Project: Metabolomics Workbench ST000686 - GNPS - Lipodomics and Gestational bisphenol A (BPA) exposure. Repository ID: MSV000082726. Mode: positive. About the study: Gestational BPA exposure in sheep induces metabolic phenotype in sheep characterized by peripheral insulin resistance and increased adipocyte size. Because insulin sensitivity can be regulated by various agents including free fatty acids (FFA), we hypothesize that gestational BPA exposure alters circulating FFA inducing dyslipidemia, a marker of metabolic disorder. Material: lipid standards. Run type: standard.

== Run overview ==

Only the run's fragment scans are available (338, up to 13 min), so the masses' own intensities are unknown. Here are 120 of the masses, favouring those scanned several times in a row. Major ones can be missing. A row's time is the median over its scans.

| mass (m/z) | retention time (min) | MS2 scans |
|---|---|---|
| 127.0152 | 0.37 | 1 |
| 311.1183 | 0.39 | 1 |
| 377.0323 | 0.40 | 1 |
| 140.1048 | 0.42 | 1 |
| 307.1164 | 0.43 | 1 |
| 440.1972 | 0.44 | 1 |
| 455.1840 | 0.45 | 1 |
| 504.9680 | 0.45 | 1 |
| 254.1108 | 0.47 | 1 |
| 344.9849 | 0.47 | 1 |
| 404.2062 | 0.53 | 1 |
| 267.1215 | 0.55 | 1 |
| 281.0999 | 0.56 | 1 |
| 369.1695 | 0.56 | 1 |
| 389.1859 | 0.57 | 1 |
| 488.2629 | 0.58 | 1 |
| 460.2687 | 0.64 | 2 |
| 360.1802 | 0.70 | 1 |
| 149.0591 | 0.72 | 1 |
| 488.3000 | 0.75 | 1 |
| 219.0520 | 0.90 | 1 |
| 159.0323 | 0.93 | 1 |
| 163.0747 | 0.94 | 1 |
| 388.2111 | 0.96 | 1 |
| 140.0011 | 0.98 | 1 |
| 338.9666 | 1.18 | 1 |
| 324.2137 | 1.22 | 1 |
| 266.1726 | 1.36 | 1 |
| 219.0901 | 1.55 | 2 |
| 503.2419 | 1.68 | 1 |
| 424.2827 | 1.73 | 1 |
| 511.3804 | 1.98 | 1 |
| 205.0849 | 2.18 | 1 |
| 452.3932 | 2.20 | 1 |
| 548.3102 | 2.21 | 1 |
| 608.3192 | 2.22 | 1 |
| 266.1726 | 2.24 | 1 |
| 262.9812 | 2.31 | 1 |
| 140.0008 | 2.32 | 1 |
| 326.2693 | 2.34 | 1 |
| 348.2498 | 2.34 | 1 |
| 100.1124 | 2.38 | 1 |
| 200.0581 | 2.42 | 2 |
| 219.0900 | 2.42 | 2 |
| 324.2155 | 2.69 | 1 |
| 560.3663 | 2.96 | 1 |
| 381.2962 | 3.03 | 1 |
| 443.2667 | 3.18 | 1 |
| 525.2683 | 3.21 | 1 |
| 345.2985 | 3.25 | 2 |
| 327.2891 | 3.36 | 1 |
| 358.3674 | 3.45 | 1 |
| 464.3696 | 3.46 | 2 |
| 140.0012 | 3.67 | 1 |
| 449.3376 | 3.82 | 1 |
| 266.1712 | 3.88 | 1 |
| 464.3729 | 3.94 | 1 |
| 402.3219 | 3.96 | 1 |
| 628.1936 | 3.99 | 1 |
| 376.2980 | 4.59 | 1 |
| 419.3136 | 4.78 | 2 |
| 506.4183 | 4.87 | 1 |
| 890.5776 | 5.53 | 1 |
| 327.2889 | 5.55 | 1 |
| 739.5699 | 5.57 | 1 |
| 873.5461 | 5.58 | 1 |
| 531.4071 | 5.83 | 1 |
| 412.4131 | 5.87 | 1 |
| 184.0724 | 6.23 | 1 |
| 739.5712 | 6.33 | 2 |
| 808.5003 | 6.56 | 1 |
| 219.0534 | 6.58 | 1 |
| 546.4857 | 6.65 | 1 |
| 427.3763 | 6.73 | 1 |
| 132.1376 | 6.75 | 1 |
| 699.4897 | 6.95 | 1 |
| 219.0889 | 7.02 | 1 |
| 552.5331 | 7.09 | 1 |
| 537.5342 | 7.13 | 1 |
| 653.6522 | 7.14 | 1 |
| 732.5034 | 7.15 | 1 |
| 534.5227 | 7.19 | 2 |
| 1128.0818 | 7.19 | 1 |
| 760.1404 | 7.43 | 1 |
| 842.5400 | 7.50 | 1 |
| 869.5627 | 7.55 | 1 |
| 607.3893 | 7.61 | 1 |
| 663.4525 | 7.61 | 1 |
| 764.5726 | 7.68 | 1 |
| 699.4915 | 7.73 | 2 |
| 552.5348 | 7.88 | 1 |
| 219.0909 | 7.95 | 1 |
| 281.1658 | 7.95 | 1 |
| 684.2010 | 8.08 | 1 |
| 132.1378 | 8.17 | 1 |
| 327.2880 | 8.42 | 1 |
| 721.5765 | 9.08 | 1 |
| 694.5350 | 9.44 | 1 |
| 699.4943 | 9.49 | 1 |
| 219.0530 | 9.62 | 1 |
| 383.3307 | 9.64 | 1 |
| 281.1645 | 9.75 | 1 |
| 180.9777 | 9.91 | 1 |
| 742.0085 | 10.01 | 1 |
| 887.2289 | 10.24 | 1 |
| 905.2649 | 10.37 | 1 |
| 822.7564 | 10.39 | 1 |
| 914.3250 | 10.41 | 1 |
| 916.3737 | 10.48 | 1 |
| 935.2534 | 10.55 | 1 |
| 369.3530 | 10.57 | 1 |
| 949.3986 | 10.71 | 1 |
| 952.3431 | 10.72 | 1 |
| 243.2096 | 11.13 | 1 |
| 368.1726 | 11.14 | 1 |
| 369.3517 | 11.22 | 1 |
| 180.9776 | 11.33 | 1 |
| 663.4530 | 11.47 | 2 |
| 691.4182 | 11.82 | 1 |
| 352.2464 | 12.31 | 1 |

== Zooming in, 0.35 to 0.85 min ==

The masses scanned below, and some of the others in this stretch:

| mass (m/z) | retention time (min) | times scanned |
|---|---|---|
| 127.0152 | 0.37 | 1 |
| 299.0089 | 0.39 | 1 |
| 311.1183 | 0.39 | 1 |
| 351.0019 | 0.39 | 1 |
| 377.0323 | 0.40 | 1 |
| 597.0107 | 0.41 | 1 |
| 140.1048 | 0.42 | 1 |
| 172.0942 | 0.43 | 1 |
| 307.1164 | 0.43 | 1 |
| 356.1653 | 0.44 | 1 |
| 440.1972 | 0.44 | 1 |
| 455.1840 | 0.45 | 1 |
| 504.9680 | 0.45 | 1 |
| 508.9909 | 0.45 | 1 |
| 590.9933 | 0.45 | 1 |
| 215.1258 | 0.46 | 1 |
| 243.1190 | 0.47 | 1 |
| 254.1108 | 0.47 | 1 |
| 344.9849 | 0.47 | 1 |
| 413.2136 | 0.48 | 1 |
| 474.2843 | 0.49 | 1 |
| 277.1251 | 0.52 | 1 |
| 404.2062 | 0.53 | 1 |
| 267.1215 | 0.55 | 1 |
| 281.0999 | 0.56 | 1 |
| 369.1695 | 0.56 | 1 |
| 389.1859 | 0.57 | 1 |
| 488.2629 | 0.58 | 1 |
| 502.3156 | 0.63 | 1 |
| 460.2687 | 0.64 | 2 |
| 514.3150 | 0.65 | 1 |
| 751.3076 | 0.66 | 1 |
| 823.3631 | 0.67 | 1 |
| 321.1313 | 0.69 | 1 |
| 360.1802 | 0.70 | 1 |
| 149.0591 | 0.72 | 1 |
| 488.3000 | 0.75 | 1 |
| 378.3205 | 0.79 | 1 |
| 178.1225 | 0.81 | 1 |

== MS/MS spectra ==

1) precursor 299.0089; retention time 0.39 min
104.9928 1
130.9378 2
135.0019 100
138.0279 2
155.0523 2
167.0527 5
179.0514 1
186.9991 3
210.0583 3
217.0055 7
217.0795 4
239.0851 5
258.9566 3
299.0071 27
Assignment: Formula candidates: C7H12N2O7PS+ 0.16.

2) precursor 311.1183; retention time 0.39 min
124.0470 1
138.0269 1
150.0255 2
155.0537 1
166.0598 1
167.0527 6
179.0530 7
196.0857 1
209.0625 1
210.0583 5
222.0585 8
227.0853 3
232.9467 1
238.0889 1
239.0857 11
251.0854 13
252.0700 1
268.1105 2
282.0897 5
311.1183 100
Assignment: Mass differences fit HNCO to 268.1105. Peaks explained: 282.0897 C7H13N7NaO4+, 251.0854 C7H12N6NaO3+, 222.0585 C6H9N5NaO3+, 210.0583 C5H9N5NaO3+. Best ion formula, uncertain: C8H16N8NaO4+. (p = 0.59).
Candidates for C8H16N8O4 [M+Na]+, with the chance of each:
- O=C1NCNC(=O)NCNC(=O)NCNC(=O)NCN1 (in silico) (0.17)
- none of these (0.83)

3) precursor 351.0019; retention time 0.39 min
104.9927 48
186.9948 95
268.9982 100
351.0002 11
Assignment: Reads as salt cluster ion (C8H12O8Na5+). (p = 0.88)

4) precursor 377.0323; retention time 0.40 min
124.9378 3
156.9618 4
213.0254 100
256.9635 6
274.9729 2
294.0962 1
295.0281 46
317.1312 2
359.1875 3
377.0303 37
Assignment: Formula candidates: C10H15N2NaO10P+ 0.42.

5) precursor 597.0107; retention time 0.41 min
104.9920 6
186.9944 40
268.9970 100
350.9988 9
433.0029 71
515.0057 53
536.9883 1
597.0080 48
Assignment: Reads as salt cluster ion (C14H21O14Na8+). (p = 0.87)

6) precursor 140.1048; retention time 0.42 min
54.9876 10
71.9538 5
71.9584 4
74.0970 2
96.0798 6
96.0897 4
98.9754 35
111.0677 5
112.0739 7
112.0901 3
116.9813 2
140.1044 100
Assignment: Mass differences fit C2H4 to 112.0739. Small ions: 74.0970 C4H12N+.

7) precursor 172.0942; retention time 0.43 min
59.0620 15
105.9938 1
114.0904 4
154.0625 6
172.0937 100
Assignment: Best ion formula, uncertain: C6H15NNaO3+. Another ion of the same compound would help confirm this.

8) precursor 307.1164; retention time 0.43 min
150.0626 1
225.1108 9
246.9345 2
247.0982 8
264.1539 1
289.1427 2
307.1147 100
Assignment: Formula candidates: C16H19O6+ 0.54. Top candidate: [M+H]+ of C16H18O6.

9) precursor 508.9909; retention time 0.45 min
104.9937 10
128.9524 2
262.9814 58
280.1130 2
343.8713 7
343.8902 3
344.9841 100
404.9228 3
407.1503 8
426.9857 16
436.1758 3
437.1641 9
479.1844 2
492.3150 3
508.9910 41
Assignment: Reads as inorganic or metal-containing ion. (p = 0.80)

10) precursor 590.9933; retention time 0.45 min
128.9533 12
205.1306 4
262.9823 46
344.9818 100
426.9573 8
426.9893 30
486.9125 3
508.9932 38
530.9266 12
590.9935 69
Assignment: Reads as inorganic or metal-containing ion. (p = 0.80)

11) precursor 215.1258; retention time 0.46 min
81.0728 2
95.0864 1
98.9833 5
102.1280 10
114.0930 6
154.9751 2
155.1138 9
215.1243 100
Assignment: No annotation.

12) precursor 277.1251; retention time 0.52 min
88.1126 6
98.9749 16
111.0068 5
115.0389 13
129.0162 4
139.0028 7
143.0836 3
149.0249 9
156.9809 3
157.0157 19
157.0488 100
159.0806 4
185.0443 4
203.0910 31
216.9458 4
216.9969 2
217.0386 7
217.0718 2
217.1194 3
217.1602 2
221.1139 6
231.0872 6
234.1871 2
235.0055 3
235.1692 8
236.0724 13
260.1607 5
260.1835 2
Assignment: Tentatively Triethyl citrate, CCOC(=O)CC(O)(CC(=O)OCC)C(=O)OCC (C12H20O7, [M+H]+). (p = 0.70).
Candidates for C12H20O7 [M+H]+, with the chance of each:
- Triethyl citrate, CCOC(=O)CC(O)(CC(=O)OCC)C(=O)OCC (0.70)
- CCOC(=O)C1OC(C)(OCC)OC1C(=O)OCC (0.05)
- diethyl 3-hydroxy-3-(2-methoxyacetyl)pentanedioate, CCOC(=O)CC(O)(CC(=O)OCC)C(=O)COC (0.04)
- none of these (0.21)

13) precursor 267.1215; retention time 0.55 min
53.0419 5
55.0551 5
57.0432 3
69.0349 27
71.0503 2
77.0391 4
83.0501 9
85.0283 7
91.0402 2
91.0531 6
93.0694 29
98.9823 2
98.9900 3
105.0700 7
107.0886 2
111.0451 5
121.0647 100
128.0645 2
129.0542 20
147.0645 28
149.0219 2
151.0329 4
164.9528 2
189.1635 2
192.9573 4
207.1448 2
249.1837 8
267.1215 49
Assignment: Fragment formulas: 147.0645 C6H11O4+, 129.0542 C6H9O3+, 121.0647 C8H9O+, 93.0694 C7H9+, 83.0501 C5H7O+, 69.0349 C4H5O+. Ion formula C14H19O5+; adduct and structure open. (p = 1.00).
Candidates for C14H20O6 [M+H-H2O]+, with the chance of each:
- Cc1ccc(C2OC(CO)C(O)C(C(O)CO)O2)cc1 (0.06)
- Cc1ccc(C2OCC(O)C(C(O)C(O)CO)O2)cc1 (0.06)
- none of these (0.88)

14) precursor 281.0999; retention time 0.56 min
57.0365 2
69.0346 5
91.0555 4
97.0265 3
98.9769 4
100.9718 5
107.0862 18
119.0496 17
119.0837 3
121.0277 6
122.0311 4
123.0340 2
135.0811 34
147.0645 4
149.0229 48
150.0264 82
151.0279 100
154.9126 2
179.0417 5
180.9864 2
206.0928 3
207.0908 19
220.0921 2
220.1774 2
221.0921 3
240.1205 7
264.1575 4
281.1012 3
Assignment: Small ions: 107.0862 C8H11+, 69.0346 C4H5O+.

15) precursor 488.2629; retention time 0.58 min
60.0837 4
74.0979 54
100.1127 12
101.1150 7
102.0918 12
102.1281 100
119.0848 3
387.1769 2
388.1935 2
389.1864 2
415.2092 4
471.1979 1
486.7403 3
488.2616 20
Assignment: Small ions: 102.1281 C6H16N+, 100.1127 C6H14N+, 74.0979 C4H12N+. Formula candidates: C27H38NO7+ 0.43.

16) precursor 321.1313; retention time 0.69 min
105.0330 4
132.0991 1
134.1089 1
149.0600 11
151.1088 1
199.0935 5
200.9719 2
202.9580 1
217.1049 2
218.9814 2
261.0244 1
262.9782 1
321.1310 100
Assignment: Fragment formulas: 199.0935 C8H16NaO4+, 151.1088 C8H16NaO+, 149.0600 C9H9O2+, 105.0330 C7H5O+. [M+Na]+ of C15H22O6, probably 2-[2-[2-(2-hydroxyethoxy)ethoxy]ethoxy]ethyl benzoate, O=C(OCCOCCOCCOCCO)c1ccccc1. (p = 0.71).
Candidates for C15H22O6 [M+Na]+, with the chance of each:
- 2-[2-[2-(2-hydroxyethoxy)ethoxy]ethoxy]ethyl benzoate, O=C(OCCOCCOCCOCCO)c1ccccc1 (0.71)
- none of these (0.29)

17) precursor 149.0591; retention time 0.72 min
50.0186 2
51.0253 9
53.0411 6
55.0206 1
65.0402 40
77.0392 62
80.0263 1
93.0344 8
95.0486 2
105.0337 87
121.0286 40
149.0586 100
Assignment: Ion formula C9H9O2+; adduct and structure open. (p = 1.00).
Candidates, with the chance of each:
- 2-Hydroxyethyl benzoate, O=C(OCCO)c1ccccc1 as [M+H-H2O]+ (0.39)
- 2-phenyl-1,3-dioxolan-2-ol, OC1(c2ccccc2)OCCO1 as [M+H-H2O]+ (0.06)
- Vinyl benzoate, C=COC(=O)c1ccccc1 as [M+H]+ (0.06)
- Cinnamic acid, O=C(O)C=Cc1ccccc1 as [M+H]+ (0.04)
- none of these (0.45)

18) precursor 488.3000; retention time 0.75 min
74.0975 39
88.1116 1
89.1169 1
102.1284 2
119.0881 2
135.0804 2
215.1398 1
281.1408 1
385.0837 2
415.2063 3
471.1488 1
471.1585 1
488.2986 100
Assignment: Small ions: 102.1284 C6H16N+, 74.0975 C4H12N+.

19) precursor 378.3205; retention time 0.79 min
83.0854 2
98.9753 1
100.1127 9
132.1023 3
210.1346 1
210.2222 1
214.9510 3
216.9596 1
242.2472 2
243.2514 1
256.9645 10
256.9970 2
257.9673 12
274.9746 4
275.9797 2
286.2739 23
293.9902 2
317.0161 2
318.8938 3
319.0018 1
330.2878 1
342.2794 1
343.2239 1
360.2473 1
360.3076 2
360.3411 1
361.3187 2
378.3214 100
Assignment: Best ion formula, uncertain: C20H44NO5+. (p = 0.73).
Candidates for C20H43NO5 [M+H]+, with the chance of each:
- CCCCCCCCCCCCN(CCO)CC(O)COCC(O)CO (in silico) (0.08)
- CCCCCCCCCCCCN(CCOCC(O)CO)CC(O)CO (in silico) (0.07)
- none of these (0.85)

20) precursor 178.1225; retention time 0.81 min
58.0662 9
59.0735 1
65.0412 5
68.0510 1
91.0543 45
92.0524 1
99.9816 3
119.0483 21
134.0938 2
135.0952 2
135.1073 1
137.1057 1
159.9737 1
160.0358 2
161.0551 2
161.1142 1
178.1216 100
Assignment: Peaks explained: 119.0483 C8H7O+, 91.0543 C7H7+, 58.0662 C3H8N+. Ion formula C11H16NO+; adduct and structure open. (p = 0.99).
Candidates for C11H16NO [M]+, with the chance of each:
- (2-formylphenyl)methyl-trimethylazanium, C[N+](C)(C)Cc1ccccc1C=O (0.20)
- (4-formylphenyl)methyl-trimethylazanium, C[N+](C)(C)Cc1ccc(C=O)cc1 (0.20)
- trimethyl-(2-oxo-1-phenylethyl)azanium, C[N+](C)(C)C(C=O)c1ccccc1 (0.05)
- trimethyl(phenacyl)azanium, C[N+](C)(C)CC(=O)c1ccccc1 (0.05)
- none of these (0.50)

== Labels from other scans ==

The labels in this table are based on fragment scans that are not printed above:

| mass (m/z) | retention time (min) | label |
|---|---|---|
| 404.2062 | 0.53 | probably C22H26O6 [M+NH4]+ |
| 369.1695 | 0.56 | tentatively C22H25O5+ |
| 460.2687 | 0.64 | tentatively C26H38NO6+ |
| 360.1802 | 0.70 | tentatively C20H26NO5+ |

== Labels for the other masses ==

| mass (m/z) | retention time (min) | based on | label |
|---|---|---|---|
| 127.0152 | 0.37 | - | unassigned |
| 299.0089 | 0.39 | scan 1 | unassigned |
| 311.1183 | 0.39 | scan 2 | tentatively C8H16N8NaO4+ |
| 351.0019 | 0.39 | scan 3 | probably a salt cluster ion |
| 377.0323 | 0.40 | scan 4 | unassigned |
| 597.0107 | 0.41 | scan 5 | probably a salt cluster ion |
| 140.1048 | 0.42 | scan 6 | unassigned |
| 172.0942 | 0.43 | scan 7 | tentatively C6H15NNaO3+ |
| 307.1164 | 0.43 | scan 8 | unassigned |
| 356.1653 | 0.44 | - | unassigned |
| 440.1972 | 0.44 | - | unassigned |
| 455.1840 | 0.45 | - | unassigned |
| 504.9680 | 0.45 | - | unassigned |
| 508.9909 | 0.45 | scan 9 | probably an inorganic or metal-containing ion |
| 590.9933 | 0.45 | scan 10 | probably an inorganic or metal-containing ion |
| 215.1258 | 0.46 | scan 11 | unassigned |
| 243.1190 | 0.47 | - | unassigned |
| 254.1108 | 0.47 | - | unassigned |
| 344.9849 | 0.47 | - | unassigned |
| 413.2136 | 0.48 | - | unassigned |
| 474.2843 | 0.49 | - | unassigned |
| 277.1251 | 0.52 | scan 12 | tentatively Triethyl citrate, C12H20O7 [M+H]+, usually a lab contaminant |
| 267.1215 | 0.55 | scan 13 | C14H19O5+ |
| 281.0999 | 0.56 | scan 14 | unassigned |
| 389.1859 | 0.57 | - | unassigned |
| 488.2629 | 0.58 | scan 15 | unassigned |
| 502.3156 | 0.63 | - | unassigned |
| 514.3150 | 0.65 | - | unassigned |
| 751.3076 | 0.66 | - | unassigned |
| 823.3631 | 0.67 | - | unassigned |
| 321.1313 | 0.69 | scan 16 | likely 2-[2-[2-(2-hydroxyethoxy)ethoxy]ethoxy]ethyl benzoate, C15H22O6 [M+Na]+, usually a lab contaminant |
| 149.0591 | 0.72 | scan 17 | C9H9O2+ |
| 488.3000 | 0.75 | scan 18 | unassigned |
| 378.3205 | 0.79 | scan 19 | tentatively C20H44NO5+ |
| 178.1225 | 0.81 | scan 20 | C11H16NO+ |